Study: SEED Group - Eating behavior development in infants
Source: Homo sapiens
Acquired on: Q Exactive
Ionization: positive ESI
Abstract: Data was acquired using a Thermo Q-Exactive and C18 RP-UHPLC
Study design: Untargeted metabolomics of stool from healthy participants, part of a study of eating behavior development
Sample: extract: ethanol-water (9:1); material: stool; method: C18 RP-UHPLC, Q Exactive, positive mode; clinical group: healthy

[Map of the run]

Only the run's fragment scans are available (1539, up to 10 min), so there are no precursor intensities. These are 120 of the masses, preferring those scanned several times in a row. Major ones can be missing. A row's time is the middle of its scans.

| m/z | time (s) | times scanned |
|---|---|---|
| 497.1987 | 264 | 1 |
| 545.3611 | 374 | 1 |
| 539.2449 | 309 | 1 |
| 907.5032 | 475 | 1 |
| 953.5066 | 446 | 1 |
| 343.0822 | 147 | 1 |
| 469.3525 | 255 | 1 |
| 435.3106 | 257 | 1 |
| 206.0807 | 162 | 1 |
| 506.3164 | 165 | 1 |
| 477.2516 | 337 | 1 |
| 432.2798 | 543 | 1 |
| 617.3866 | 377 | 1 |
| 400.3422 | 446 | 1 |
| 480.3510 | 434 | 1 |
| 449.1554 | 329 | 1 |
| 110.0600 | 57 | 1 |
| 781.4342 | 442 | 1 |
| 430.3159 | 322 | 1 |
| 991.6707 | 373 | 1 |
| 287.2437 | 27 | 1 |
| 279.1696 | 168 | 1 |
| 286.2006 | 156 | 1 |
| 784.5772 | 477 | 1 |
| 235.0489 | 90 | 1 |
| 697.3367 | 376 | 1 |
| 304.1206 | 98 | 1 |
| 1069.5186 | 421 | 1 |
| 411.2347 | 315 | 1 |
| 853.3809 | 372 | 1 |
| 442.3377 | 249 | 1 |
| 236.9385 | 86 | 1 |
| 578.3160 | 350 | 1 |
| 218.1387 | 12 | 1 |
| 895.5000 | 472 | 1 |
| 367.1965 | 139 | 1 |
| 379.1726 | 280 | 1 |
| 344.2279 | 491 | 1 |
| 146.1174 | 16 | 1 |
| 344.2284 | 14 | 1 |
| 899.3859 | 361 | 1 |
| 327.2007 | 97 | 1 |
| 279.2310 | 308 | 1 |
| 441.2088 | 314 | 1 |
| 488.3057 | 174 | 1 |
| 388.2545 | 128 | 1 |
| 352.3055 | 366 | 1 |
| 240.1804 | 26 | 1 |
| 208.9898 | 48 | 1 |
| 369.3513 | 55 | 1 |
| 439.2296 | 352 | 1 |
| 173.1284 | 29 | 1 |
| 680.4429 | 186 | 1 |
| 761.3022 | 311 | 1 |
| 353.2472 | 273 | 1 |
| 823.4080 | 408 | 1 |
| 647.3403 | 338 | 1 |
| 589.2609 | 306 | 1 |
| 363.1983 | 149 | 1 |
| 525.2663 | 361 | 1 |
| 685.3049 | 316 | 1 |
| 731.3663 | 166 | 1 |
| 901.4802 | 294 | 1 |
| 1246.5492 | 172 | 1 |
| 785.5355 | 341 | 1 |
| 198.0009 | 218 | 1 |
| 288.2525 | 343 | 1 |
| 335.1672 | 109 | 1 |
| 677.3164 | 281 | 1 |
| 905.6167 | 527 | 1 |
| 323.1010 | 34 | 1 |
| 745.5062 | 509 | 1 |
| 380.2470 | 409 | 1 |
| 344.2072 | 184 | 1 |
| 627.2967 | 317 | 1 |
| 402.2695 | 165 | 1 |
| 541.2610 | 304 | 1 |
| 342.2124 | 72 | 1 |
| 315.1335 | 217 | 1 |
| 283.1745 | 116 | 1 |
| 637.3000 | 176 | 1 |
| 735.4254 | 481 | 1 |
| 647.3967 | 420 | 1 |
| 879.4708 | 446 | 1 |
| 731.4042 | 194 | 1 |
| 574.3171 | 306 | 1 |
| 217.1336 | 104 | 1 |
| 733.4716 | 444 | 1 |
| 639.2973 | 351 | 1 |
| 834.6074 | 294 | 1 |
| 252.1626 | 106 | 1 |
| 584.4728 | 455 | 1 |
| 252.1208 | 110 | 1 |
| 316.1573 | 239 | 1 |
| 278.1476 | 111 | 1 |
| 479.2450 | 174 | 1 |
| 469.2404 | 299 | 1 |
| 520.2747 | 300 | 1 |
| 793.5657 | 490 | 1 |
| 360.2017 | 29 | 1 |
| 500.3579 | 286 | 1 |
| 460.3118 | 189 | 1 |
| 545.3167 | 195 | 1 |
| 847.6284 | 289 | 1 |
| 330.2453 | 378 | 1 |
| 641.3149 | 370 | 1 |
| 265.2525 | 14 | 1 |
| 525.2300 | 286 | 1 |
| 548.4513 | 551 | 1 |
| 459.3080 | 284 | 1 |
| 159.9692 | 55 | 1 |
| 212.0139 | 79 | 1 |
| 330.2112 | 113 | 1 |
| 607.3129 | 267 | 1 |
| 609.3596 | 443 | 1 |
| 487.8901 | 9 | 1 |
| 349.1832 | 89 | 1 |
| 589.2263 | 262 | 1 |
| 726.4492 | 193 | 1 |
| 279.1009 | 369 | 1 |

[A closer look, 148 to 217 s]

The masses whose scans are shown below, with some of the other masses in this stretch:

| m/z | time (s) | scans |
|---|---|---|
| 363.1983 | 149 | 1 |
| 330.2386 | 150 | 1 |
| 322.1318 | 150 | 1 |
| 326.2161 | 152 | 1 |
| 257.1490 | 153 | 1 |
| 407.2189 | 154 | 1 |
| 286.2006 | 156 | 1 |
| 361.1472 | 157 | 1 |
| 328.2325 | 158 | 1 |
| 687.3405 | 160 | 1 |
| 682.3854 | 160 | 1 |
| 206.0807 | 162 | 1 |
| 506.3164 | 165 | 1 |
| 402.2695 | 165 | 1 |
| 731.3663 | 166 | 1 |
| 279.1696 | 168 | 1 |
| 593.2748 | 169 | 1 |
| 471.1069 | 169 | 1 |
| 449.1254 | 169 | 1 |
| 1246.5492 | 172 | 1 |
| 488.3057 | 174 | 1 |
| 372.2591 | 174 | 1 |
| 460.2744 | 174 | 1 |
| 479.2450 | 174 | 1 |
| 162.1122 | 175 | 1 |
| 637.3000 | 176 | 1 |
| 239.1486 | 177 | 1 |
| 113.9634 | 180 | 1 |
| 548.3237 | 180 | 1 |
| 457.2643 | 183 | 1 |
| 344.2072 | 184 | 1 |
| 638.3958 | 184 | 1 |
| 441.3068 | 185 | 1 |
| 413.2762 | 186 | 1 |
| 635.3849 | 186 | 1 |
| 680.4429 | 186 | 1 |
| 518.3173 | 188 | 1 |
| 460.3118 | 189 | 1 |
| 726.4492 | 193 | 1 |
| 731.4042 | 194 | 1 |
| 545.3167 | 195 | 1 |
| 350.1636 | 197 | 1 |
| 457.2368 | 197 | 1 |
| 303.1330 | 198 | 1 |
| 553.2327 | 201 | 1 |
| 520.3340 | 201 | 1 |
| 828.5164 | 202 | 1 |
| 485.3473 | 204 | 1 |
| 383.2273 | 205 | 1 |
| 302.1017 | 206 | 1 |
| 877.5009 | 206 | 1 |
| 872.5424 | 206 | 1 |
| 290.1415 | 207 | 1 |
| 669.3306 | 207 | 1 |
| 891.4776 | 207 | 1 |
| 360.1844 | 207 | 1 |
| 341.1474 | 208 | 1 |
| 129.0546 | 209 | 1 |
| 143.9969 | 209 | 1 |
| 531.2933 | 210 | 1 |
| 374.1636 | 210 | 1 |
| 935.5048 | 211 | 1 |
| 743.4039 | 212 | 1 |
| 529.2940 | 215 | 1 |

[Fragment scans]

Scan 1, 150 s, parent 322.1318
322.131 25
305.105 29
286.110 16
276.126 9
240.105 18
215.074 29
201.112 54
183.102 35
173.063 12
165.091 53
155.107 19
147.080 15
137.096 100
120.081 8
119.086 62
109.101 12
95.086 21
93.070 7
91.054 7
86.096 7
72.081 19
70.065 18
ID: The ion is C13H24NO6S+. Class: Carboxylic acids and derivatives.
Fragment ions:
- 70.065: C4H8N+
- 72.081: C4H10N+
- 86.096: C5H12N+
- 91.054: C7H7+
- 93.070: C7H9+
- 95.086: C7H11+
- 109.101: C8H13+
- 119.086: C9H11+
- 120.081: C8H10N+
- 137.096: C9H13O+
- 147.080: C10H11O+
- 155.107: C9H15O2+
- 165.091: C10H13O2+
- 173.063: C8H13O2S+
- 183.102: C10H15O3+
- 201.112: C10H17O4+
- 215.074: C10H15O3S+
- 240.105: C12H18NO2S+
- 276.126: C12H22NO4S+ (CH2O2 lost)
- 286.110: C13H20NO4S+ (2 H2O lost)
- 305.105: C13H21O6S+ (NH3 lost)
- 322.131: C13H24NO6S+ precursor

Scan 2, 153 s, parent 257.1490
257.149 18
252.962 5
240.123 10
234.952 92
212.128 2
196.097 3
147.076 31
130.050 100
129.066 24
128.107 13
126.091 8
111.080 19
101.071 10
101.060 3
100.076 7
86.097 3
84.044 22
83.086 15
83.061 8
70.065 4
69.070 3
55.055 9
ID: C12H21N2O4+; most likely C12H20N2O4 as [M+H]+. No structure assigned. Class: Carboxylic acids and derivatives.
Fragment ions:
- 55.055: C4H7+
- 70.065: C4H8N+
- 83.061: C4H7N2+
- 83.086: C6H11+
- 84.044: C4H6NO+
- 100.076: C5H10NO+
- 101.071: C4H9N2O+
- 111.080: C7H11O+
- 126.091: C7H12NO+
- 128.107: C7H14NO+
- 129.066: C5H9N2O2+
- 130.050: C5H8NO3+
- 147.076: C5H11N2O3+
- 240.123: C12H18NO4+ (NH3 lost)
- 257.149: C12H21N2O4+ precursor
Possible structures for C12H20N2O4 [M+H]+ (probability):
- N(2)-[(2E)-3-methylhex-2-enoyl]-glutamine, CCCC(C)=CC(=O)NC(CCC(N)=O)C(=O)O (17%)
- 5-amino-2-(hept-2-enoylamino)-5-oxopentanoic acid, CCCCC=CC(=O)NC(CCC(N)=O)C(=O)O (in silico) (6%)
- something else (77%)

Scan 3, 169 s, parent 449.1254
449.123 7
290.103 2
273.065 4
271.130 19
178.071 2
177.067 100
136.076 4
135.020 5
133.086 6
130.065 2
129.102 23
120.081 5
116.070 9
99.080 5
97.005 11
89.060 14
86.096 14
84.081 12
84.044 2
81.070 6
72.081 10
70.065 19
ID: Small ions: 129.102 C6H13N2O+, 120.081 C8H10N+, 116.070 C5H10NO2+, 89.060 C4H9O2+, 86.096 C5H12N+, 84.081 C5H10N+, 81.070 C6H9+, 72.081 C4H10N+, 70.065 C4H8N+. No confident formula. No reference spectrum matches.

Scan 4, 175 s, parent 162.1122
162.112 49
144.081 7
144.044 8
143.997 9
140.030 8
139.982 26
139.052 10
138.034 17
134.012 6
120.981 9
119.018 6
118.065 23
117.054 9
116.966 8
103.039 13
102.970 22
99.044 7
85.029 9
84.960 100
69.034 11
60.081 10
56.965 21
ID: Tentative composition C7H16NO3+. Much of the strong signal is not assigned to this ion.

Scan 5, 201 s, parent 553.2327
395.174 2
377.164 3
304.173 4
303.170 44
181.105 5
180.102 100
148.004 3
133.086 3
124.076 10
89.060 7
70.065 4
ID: Small ions: 124.076 C7H10NO+, 89.060 C4H9O2+. No confident formula. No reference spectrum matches.

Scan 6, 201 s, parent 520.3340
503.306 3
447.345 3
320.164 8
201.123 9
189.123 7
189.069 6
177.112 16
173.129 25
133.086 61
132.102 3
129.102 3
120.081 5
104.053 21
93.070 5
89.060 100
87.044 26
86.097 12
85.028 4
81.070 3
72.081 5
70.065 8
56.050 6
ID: The ion is C22H50NO12+. Class: Organooxygen compounds.
Fragment ions:
- 85.028: C4H5O2+
- 87.044: C4H7O2+
- 89.060: C4H9O2+
- 93.070: C7H9+
- 177.112: C8H17O4+
- 189.069: C15H9+

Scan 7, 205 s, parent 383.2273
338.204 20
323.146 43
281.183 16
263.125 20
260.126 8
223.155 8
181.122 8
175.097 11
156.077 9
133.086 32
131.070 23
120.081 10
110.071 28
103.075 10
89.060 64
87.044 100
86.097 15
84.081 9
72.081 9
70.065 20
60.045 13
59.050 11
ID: Small ions: 156.077 C6H10N3O2+, 131.070 C6H11O3+, 120.081 C8H10N+, 110.071 C5H8N3+, 103.075 C5H11O2+, 89.060 C4H9O2+, 87.044 C4H7O2+, 86.097 C5H12N+, 84.081 C5H10N+, 72.081 C4H10N+, 70.065 C4H8N+, 60.045 C2H6NO+, 59.050 C3H7O+. No confident formula. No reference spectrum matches.

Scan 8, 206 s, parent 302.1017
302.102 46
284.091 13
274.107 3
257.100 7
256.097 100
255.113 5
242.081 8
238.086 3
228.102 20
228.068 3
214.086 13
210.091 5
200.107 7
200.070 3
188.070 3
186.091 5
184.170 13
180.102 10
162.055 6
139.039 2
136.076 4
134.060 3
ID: Tentative composition C16H16NO5+.
Fragment ions:
- 162.055: C9H8NO2+
- 186.091: C12H12NO+
- 200.107: C13H14NO+
- 210.091: C14H12NO+ (C2H4O4 lost)
- 214.086: C13H12NO2+ (C3H4O3 lost)
- 228.102: C14H14NO2+ (C2H2O3 lost)
- 242.081: C14H12NO3+ (C2H4O2 lost)
- 256.097: C15H14NO3+ (CH2O2 lost)
- 284.091: C16H14NO4+ (H2O lost)
- 302.102: C16H16NO5+ precursor

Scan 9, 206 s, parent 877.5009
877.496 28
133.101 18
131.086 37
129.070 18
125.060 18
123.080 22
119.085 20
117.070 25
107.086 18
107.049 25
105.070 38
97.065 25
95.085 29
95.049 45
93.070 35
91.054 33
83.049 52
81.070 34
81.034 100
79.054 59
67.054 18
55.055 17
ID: C40H77O20+; most likely C20H38O10 as [2M+H]+. No structure assigned. This ion alone may not settle the call.
Fragment ions:
- 55.055: C4H7+
- 67.054: C5H7+
- 79.054: C6H7+
- 81.034: C5H5O+
- 81.070: C6H9+
- 83.049: C5H7O+
- 91.054: C7H7+
- 93.070: C7H9+
- 95.049: C6H7O+
- 95.085: C7H11+
- 97.065: C6H9O+
- 105.070: C8H9+
- 107.049: C7H7O+
- 107.086: C8H11+
- 117.070: C9H9+
- 119.085: C9H11+
- 123.080: C8H11O+
- 125.060: C7H9O2+
- 129.070: C10H9+
- 131.086: C10H11+
- 877.496: C40H77O20+ precursor

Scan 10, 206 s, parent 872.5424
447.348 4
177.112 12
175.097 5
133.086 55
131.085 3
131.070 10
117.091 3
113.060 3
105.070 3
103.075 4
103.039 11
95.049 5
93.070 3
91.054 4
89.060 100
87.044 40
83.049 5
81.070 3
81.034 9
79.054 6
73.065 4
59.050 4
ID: [M+NH4]+ of C38H78O20, probably OCCOCCOCCOCCOCCOCCOCCOCCOCCOCCOCCOCCOCCOCCOCCOCCOCCOCCOCCO. Class: Organooxygen compounds.
Fragment ions:
- 79.054: C6H7+
- 81.034: C5H5O+
- 83.049: C5H7O+
- 87.044: C4H7O2+
- 89.060: C4H9O2+ (piece *CCOCCO)
- 91.054: C7H7+
- 95.049: C6H7O+
- 103.039: C4H7O3+
- 103.075: C5H11O2+
- 131.070: C6H11O3+
- 175.097: C8H15O4+
- 177.112: C8H17O4+ (piece *CCOCCOCCOCCO)
- 447.348: C28H47O4+
Possible structures for C38H78O20 [M+NH4]+ (probability):
- OCCOCCOCCOCCOCCOCCOCCOCCOCCOCCOCCOCCOCCOCCOCCOCCOCCOCCOCCO (70%)
- something else (30%)

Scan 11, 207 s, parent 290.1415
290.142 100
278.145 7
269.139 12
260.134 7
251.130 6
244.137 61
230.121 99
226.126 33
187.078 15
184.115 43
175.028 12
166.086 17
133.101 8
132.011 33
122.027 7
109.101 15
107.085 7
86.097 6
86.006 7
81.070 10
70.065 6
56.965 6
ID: Tentative composition C13H24NO4S+.
Fragment ions:
- 70.065: C4H8N+
- 81.070: C6H9+
- 86.006: C3H4NS+
- 86.097: C5H12N+
- 107.085: C8H11+
- 109.101: C8H13+
- 122.027: C3H8NO2S+
- 132.011: C4H6NO2S+
- 166.086: C9H12NO2+
- 184.115: C10H18NS+
- 187.078: C9H15O2S+
- 226.126: C12H20NOS+ (CH2O2 + H2O lost)
- 230.121: C11H20NO2S+ (C2H4O2 lost)
- 244.137: C12H22NO2S+ (CH2O2 lost)
- 290.142: C13H24NO4S+ precursor

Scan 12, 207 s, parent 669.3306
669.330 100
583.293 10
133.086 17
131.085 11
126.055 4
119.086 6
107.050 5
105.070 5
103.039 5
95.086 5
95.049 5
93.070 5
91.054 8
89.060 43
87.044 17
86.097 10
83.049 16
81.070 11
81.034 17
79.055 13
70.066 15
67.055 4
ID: Small ions: 131.085 C10H11+, 126.055 C6H8NO2+, 119.086 C9H11+, 107.050 C7H7O+, 105.070 C8H9+, 103.039 C4H7O3+, 95.086 C7H11+, 95.049 C6H7O+, 93.070 C7H9+, 91.054 C7H7+, 89.060 C4H9O2+, 87.044 C4H7O2+, 86.097 C5H12N+, 83.049 C5H7O+, 81.070 C6H9+, 81.034 C5H5O+, 79.055 C6H7+, 70.066 C4H8N+, 67.055 C5H7+. No confident formula. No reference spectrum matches.

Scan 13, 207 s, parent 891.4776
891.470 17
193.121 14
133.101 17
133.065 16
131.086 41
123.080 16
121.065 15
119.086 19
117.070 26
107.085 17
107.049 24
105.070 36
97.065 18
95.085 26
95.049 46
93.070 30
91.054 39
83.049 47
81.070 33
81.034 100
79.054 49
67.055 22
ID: Small ions: 131.086 C10H11+, 123.080 C8H11O+, 121.065 C8H9O+, 119.086 C9H11+, 117.070 C9H9+, 107.085 C8H11+, 105.070 C8H9+, 97.065 C6H9O+, 95.085 C7H11+, 95.049 C6H7O+, 93.070 C7H9+, 91.054 C7H7+, 83.049 C5H7O+, 81.070 C6H9+, 81.034 C5H5O+, 79.054 C6H7+, 67.055 C5H7+. No confident formula. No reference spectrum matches.

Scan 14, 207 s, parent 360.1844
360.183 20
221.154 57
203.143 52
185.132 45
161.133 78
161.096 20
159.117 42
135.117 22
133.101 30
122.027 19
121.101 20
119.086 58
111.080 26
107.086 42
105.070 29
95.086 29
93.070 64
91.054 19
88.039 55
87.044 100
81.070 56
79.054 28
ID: C17H30NO5S+; most likely C17H29NO5S as [M+H]+. No structure assigned.
Fragment ions:
- 79.054: C6H7+
- 81.070: C6H9+
- 87.044: C4H7O2+
- 88.039: C3H6NO2+
- 91.054: C7H7+
- 93.070: C7H9+
- 95.086: C7H11+
- 105.070: C8H9+
- 107.086: C8H11+
- 111.080: C7H11O+
- 119.086: C9H11+
- 121.101: C9H13+
- 122.027: C3H8NO2S+
- 135.117: C10H15+
- 159.117: C12H15+
- 161.096: C11H13O+
- 161.133: C12H17+
- 185.132: C14H17+
- 203.143: C14H19O+
- 221.154: C14H21O2+
- 360.183: C17H30NO5S+ precursor

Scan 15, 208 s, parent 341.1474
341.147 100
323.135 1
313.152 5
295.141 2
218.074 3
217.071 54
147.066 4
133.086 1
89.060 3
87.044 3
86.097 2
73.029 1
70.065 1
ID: Tentative composition C17H22N2NaO4+. A better scan would help confirm this.
Fragment ions:
- 87.044: C4H7O2+
- 147.066: C6H11O4+
- 217.071: C10H12NNaO3+•
- 313.152: C16H22N2NaO3+ (CO lost)
- 341.147: C17H22N2NaO4+ precursor

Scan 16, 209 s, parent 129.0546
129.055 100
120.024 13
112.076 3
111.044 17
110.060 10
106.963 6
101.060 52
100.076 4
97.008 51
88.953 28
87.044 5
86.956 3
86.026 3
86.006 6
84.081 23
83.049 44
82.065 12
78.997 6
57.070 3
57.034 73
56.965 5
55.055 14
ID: Neutral losses: H2O to 111.044, CO to 101.060, CH2O2 to 83.049, C2H2O3 to 55.055. Small ions: 111.044 C6H7O2+, 101.060 C5H9O2+, 87.044 C4H7O2+, 83.049 C5H7O+, 57.034 C3H5O+, 55.055 C4H7+. No confident formula. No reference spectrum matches.

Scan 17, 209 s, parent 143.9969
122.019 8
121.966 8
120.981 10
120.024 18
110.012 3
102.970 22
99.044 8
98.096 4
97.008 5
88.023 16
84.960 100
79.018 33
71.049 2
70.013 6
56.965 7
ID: Likely inorganic or metal-containing ion. A better scan would help confirm this.

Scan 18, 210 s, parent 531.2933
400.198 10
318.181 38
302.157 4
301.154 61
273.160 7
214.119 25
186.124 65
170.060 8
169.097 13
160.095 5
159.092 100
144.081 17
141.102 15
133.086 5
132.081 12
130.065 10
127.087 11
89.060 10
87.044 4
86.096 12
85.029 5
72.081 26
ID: C26H39N6O6+; most likely C26H38N6O6 as [M+H]+. No structure assigned.
Fragment ions:
- 72.081: C4H10N+
- 85.029: C4H5O2+
- 86.096: C5H12N+
- 87.044: C4H7O2+
- 127.087: C6H11N2O+
- 130.065: C9H8N+
- 132.081: C9H10N+
- 141.102: C7H13N2O+
- 144.081: C10H10N+
- 159.092: C10H11N2+
- 169.097: C8H13N2O2+
- 170.060: C11H8NO+
- 186.124: C8H16N3O2+
- 214.119: C9H16N3O3+
- 273.160: C16H21N2O2+
- 301.154: C17H21N2O3+
- 318.181: C17H24N3O3+
- 400.198: C20H26N5O4+

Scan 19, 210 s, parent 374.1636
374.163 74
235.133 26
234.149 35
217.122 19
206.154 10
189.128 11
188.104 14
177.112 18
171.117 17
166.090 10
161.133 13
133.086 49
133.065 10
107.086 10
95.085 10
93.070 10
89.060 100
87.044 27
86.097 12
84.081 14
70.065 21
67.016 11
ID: Formula candidates: C17H28NO6S+, score 0.72. The first would be C17H27NO6S as [M+H]+. Assuming C17H28NO6S+: fragment formulas: 235.133 C14H19O3+, 234.149 C14H20NO2+, 217.122 C14H17O2+, 206.154 C13H20NO+, 189.128 C13H17O+, 177.112 C8H17O4+, 171.117 C13H15+, 166.090 C6H16NO2S+, 161.133 C12H17+, 133.065 C9H9O+, 107.086 C8H11+, 95.085 C7H11+, 93.070 C7H9+, 89.060 C4H9O2+, 87.044 C4H7O2+, 86.097 C5H12N+, 84.081 C5H10N+, 70.065 C4H8N+. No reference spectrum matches.

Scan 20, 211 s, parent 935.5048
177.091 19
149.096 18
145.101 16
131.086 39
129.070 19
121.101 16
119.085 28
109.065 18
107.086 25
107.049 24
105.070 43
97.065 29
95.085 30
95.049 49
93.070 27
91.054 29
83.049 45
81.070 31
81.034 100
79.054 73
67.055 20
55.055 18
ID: Small ions: 149.096 C10H13O+, 145.101 C11H13+, 131.086 C10H11+, 129.070 C10H9+, 121.101 C9H13+, 119.085 C9H11+, 109.065 C7H9O+, 107.086 C8H11+, 107.049 C7H7O+, 105.070 C8H9+, 97.065 C6H9O+, 95.085 C7H11+, 95.049 C6H7O+, 93.070 C7H9+, 91.054 C7H7+, 83.049 C5H7O+, 81.070 C6H9+, 81.034 C5H5O+, 79.054 C6H7+, 67.055 C5H7+, 55.055 C4H7+. No confident formula. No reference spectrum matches.

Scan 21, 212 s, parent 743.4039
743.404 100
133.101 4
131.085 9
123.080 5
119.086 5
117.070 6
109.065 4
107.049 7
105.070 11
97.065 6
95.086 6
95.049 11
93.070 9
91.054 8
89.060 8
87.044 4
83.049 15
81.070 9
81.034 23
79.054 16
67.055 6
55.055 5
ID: Small ions: 131.085 C10H11+, 123.080 C8H11O+, 119.086 C9H11+, 117.070 C9H9+, 109.065 C7H9O+, 107.049 C7H7O+, 105.070 C8H9+, 97.065 C6H9O+, 95.086 C7H11+, 95.049 C6H7O+, 93.070 C7H9+, 91.054 C7H7+, 89.060 C4H9O2+, 87.044 C4H7O2+, 83.049 C5H7O+, 81.070 C6H9+, 81.034 C5H5O+, 79.054 C6H7+, 67.055 C5H7+, 55.055 C4H7+. No confident formula. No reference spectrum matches.

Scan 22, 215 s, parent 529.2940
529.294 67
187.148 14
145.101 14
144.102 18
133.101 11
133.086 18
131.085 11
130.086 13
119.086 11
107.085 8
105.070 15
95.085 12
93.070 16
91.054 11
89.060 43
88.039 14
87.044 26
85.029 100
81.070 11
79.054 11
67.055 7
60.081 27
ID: Tentative composition C26H45N2O7S+. This ion alone may not settle the call.
Fragment ions:
- 60.081: C3H10N+
- 67.055: C5H7+
- 79.054: C6H7+
- 81.070: C6H9+
- 85.029: C4H5O2+
- 87.044: C4H7O2+
- 88.039: C3H6NO2+
- 91.054: C7H7+
- 93.070: C7H9+
- 95.085: C7H11+
- 105.070: C8H9+
- 107.085: C8H11+
- 119.086: C9H11+
- 130.086: C6H12NO2+
- 131.085: C10H11+
- 144.102: C7H14NO2+
- 145.101: C11H13+
- 187.148: C14H19+
- 529.294: C26H45N2O7S+ precursor

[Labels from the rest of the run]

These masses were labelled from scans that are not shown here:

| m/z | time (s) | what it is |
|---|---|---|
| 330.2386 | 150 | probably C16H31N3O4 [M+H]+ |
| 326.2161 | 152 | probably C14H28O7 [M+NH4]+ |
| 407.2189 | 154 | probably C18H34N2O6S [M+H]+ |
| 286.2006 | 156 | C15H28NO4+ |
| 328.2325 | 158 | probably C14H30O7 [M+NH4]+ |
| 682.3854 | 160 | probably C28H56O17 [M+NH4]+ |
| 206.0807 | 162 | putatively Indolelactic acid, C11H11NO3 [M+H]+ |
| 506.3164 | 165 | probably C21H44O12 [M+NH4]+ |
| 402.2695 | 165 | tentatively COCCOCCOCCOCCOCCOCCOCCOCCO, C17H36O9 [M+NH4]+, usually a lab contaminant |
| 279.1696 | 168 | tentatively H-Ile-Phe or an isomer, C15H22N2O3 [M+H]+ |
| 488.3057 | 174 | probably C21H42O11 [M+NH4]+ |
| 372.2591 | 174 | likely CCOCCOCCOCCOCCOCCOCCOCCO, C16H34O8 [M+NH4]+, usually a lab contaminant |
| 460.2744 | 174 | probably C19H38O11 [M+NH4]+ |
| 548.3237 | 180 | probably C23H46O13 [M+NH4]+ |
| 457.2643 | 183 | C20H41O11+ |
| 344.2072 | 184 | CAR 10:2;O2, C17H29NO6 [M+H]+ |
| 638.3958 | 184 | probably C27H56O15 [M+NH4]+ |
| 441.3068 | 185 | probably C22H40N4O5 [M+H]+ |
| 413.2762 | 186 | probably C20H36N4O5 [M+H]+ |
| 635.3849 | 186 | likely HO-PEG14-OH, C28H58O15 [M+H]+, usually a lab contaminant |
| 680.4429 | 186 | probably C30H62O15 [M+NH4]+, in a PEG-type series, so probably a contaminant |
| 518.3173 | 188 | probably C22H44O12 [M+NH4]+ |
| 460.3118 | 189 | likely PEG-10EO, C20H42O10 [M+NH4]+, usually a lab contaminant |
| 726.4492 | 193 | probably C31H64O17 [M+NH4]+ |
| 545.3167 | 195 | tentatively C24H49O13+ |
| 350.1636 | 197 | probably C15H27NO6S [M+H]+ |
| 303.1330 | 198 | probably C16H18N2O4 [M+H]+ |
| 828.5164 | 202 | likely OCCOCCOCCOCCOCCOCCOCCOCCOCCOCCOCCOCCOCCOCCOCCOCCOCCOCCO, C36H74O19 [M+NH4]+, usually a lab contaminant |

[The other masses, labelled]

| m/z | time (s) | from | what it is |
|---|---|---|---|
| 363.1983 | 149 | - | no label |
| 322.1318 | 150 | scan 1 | C13H24NO6S+ |
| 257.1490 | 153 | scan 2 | probably C12H20N2O4 [M+H]+ |
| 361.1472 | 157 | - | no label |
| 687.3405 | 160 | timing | probably [M+Na]+ of the molecule that gives 682.3854 (C28H56O17) |
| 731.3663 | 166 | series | likely an ethoxylated polymer, in a series with steps of C2H4O |
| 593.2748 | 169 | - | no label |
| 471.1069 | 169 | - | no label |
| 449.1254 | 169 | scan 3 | no label |
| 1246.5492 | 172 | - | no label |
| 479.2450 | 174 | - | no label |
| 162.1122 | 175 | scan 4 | tentatively C7H16NO3+ (the spectrum may be mixed) |
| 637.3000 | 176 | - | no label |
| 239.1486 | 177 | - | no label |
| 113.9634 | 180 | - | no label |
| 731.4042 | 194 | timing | probably [M+Na]+ of the molecule that gives 726.4492 (C31H64O17) |
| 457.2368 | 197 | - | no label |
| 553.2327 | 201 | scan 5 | no label |
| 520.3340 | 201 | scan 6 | C22H50NO12+ |
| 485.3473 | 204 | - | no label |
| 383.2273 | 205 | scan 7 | no label |
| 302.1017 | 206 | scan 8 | tentatively C16H16NO5+ |
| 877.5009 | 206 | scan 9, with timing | probably C20H38O10 [2M+H]+, though it may just be [M+Na]+ of the molecule that gives 872.5424 (C38H78O20), usually a lab contaminant |
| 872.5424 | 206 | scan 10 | likely OCCOCCOCCOCCOCCOCCOCCOCCOCCOCCOCCOCCOCCOCCOCCOCCOCCOCCOCCO, C38H78O20 [M+NH4]+, usually a lab contaminant |
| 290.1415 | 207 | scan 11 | tentatively C13H24NO4S+ |
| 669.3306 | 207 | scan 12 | no label |
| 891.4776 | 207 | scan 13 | no label |
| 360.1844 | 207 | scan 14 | probably C17H29NO5S [M+H]+ |
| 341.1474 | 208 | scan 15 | tentatively C17H22N2NaO4+ |
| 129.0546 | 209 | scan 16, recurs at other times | no label (perhaps background, or a peak's tail) |
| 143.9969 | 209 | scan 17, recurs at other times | probably an inorganic or metal-containing ion (perhaps background, or a peak's tail) |
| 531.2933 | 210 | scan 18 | probably C26H38N6O6 [M+H]+ |
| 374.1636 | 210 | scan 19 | no label |
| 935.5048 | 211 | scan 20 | no label |
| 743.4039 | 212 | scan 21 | no label |
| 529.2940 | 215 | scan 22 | tentatively C26H45N2O7S+ |

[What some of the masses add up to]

- At 160 s, 2 masses probably come from one molecule, C28H56O17: 682.3854 [M+NH4]+ and 687.3405 [M+Na]+.
- At 193 s, 2 masses probably come from one molecule, C31H64O17: 726.4492 [M+NH4]+ and 731.4042 [M+Na]+.